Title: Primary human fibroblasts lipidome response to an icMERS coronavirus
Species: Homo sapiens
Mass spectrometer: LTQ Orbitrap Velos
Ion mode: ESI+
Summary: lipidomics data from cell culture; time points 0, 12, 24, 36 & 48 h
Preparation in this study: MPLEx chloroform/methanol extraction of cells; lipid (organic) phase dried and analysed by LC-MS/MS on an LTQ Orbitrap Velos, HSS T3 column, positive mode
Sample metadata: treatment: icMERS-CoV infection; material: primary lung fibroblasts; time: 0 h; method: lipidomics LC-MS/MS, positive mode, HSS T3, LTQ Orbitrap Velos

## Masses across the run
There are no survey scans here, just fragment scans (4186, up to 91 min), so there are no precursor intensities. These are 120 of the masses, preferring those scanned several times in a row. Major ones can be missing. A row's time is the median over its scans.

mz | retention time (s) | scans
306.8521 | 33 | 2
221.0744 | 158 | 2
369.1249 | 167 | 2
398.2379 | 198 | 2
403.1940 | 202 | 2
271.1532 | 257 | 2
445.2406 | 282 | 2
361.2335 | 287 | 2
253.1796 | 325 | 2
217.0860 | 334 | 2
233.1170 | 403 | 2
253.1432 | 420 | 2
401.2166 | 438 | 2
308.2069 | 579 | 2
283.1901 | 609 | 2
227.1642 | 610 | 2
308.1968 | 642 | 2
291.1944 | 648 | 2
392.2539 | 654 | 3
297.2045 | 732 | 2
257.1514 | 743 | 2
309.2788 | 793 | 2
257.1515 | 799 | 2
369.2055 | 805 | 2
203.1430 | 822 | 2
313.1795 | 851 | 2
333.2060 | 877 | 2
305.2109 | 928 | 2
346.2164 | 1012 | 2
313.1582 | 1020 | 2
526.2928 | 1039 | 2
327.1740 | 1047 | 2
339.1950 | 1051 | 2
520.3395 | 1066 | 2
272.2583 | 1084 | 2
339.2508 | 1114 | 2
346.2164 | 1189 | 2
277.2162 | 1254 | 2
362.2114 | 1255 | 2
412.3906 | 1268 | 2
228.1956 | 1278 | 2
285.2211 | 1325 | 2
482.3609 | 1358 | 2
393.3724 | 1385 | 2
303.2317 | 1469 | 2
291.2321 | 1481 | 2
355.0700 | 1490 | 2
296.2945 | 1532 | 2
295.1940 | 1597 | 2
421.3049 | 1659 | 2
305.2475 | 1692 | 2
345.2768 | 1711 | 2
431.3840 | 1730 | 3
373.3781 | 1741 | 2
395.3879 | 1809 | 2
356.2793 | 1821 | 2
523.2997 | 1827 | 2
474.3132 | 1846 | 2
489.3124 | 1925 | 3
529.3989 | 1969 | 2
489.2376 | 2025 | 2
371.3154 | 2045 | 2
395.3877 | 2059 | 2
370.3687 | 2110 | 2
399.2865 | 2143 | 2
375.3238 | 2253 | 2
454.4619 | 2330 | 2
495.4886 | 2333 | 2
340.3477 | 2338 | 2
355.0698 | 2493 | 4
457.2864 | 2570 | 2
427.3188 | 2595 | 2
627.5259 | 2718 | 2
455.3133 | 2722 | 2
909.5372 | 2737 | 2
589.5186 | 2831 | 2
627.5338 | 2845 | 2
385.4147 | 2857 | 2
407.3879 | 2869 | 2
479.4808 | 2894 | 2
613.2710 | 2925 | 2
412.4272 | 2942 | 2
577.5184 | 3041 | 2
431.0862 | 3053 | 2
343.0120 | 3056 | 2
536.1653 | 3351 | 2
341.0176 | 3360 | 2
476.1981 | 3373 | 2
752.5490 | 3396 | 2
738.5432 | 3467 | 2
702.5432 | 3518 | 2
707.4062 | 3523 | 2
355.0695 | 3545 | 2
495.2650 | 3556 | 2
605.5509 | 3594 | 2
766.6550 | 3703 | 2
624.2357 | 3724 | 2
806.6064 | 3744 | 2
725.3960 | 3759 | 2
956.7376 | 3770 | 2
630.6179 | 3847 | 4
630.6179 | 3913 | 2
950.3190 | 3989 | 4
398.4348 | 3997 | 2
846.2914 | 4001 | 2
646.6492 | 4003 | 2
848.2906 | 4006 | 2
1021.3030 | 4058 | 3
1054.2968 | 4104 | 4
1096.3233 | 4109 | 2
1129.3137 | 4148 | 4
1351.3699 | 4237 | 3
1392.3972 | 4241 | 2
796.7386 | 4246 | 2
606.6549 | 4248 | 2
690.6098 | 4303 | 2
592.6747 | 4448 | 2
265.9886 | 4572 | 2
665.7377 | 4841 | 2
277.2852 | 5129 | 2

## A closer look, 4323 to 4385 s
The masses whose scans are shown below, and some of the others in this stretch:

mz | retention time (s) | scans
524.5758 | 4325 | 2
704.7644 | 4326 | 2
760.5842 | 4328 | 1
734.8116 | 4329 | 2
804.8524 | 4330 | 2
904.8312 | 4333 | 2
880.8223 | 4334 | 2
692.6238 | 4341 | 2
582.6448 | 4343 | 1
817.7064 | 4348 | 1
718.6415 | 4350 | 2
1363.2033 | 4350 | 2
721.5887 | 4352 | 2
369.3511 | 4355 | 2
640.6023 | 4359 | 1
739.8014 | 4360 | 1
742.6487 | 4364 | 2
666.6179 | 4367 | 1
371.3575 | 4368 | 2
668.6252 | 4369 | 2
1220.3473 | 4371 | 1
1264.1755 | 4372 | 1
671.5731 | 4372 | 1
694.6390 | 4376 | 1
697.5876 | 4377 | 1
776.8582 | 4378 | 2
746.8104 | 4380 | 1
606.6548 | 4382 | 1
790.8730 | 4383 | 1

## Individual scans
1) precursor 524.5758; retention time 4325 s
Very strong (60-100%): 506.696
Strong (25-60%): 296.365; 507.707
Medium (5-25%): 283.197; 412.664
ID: Composition C35H74NO+; not identified further. This scan alone may not settle the call.

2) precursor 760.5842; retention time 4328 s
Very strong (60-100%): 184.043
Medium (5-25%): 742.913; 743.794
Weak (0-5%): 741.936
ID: Best ion formula, uncertain: C42H83NO8P+. This scan alone may not settle the call.

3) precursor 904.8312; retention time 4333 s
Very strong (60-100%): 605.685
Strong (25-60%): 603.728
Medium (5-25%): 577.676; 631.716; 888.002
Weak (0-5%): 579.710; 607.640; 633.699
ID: Composition C57H110NO6+; not identified further. Likely class: Glycerolipids. This scan alone may not settle the call.

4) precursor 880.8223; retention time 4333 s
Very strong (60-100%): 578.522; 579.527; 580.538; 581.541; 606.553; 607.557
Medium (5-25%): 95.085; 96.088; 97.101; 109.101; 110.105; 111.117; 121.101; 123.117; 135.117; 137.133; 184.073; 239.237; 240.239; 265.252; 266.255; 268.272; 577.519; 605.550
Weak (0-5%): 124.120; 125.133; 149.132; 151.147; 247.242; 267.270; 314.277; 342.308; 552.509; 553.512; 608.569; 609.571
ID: Fragments with one fitting formula: 137.133 C10H17+, 135.117 C10H15+, 123.117 C9H15+, 121.101 C9H13+, 111.117 C8H15+, 109.101 C8H13+, 97.101 C7H13+, 95.085 C7H11+. Formula: undetermined. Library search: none.

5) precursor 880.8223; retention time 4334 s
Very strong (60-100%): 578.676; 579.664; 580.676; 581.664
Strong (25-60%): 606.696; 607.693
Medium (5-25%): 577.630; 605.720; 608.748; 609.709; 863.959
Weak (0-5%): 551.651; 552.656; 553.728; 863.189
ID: Best ion formula, uncertain: C55H108NO6+. What was isolated is the M+2 isotope of that ion.

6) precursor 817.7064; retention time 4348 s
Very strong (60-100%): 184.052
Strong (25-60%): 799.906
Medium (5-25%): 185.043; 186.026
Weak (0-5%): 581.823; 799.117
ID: Best ion formula, uncertain: C47H96N2O6P+. What was isolated is the M+2 isotope of that ion.

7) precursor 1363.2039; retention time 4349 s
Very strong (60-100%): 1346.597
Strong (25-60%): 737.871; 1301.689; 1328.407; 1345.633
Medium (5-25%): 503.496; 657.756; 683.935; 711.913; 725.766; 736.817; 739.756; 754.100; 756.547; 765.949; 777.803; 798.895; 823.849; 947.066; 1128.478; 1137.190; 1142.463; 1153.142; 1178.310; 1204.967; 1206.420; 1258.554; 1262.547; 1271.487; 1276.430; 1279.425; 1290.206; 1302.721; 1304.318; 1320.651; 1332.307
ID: Best ion formula, uncertain: C94H156NO4+. This ion alone may not settle the call. Some main peaks are unassigned, so the spectrum may be mixed.

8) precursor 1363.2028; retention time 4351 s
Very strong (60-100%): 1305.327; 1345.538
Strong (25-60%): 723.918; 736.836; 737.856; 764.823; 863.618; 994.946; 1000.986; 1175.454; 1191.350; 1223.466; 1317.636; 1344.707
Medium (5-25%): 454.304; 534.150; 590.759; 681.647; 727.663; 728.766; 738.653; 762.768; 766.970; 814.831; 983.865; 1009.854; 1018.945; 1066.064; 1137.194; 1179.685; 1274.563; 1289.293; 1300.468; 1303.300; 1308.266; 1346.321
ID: Best ion formula, uncertain: C94H156NO4+. This ion alone may not settle the call.

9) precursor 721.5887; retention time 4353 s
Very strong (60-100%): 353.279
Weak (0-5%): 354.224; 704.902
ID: Best ion formula, uncertain: C49H78NaO2+. This scan alone may not settle the call.

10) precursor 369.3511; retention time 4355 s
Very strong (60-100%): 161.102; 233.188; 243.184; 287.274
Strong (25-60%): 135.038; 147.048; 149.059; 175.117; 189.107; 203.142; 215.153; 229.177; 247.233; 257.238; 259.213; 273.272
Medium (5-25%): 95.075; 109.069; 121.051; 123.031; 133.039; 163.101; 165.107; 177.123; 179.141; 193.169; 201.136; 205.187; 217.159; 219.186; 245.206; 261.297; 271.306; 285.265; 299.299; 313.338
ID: Composition C27H45+; not identified further. This scan alone may not settle the call. Some main peaks are unassigned, so the spectrum may be mixed.

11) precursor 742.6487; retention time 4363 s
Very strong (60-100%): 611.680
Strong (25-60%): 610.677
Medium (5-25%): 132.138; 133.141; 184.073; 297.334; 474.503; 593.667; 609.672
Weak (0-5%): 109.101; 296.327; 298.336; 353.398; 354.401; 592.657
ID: Best ion formula, uncertain: C51H84NO2+. This scan alone may not settle the call. Some main peaks are unassigned, so the spectrum may be mixed.

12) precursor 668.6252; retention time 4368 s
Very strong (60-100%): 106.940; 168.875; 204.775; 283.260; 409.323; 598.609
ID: Reads as inorganic or metal-containing ion.

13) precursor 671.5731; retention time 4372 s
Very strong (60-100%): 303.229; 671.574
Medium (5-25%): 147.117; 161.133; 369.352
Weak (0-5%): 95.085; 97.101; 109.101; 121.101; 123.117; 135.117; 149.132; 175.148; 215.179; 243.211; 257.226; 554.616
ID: A weak lead: CE 18:2, C45H76O2, [M+Na]+.
Fragment ions:
- 95.085 = C7H11+
- 109.101 = C8H13+
- 147.117 = C11H15+
- 161.133 = C12H17+
- 175.148 = C13H19+
- 303.229 = C18H32NaO2+
- 369.352 = C27H45+
- 671.574 = C45H76NaO2+ precursor

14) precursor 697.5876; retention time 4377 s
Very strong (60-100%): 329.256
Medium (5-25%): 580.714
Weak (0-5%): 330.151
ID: Composition C47H78NaO2+; not identified further. This scan alone may not settle the call. Some main peaks are unassigned, so the spectrum may be mixed.

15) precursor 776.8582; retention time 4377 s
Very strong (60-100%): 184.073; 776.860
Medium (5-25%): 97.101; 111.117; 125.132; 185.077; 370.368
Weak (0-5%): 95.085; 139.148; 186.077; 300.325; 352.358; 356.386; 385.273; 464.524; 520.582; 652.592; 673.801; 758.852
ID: Fragments with one fitting formula: 125.132 C9H17+, 111.117 C8H15+, 97.101 C7H13+. Formula: undetermined. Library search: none.

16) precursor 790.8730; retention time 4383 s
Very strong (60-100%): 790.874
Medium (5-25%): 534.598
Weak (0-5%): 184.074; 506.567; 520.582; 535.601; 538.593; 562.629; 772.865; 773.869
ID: [M+H]+ of C54H111NO; a weak lead is N,N-dioctadecyloctadecan-1-amine oxide, CCCCCCCCCCCCCCCCCC[N+]([O-])(CCCCCCCCCCCCCCCCCC)CCCCCCCCCCCCCCCCCC or something close to it.
Fragment ions:
- 506.567 = C35H72N+
- 520.582 = C36H74N+
- 534.598 = C37H76N+
- 538.593 = C36H76NO+
- 562.629 = C39H80N+
- 772.865 = C54H110N+ loss of H2O
- 790.874 = C54H112NO+ precursor

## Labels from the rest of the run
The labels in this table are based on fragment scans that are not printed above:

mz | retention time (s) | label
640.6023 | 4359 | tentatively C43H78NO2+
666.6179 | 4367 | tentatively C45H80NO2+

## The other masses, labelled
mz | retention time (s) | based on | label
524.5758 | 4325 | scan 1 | probably C35H74NO+
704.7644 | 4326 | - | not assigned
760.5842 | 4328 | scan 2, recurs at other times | tentatively C42H83NO8P+ (perhaps background, or a peak's tail)
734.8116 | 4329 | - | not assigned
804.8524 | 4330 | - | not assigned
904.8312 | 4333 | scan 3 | probably C57H110NO6+
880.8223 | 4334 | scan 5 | perhaps an isotope peak of C55H108NO6+
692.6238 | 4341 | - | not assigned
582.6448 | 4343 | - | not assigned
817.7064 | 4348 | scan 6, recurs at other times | perhaps an isotope peak of C47H96N2O6P+ (perhaps background, or a peak's tail)
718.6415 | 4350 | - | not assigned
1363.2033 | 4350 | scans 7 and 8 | tentatively C94H156NO4+ (the spectrum may be mixed)
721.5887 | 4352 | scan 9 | tentatively C49H78NaO2+
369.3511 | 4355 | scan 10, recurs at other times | probably C27H45+ (the spectrum may be mixed) (perhaps background, or a peak's tail)
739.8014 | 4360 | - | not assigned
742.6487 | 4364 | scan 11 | tentatively C51H84NO2+ (the spectrum may be mixed)
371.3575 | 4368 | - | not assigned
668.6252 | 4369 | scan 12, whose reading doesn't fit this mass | not assigned
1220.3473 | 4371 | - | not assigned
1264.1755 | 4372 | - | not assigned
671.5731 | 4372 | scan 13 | tentatively CE 18:2, C45H76O2 [M+Na]+
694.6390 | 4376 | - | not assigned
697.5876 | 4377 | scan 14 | probably C47H78NaO2+ (the spectrum may be mixed)
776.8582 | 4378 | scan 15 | not assigned
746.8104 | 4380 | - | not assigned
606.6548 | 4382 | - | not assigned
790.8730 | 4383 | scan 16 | tentatively N,N-dioctadecyloctadecan-1-amine oxide or an isomer, C54H111NO [M+H]+, usually a lab contaminant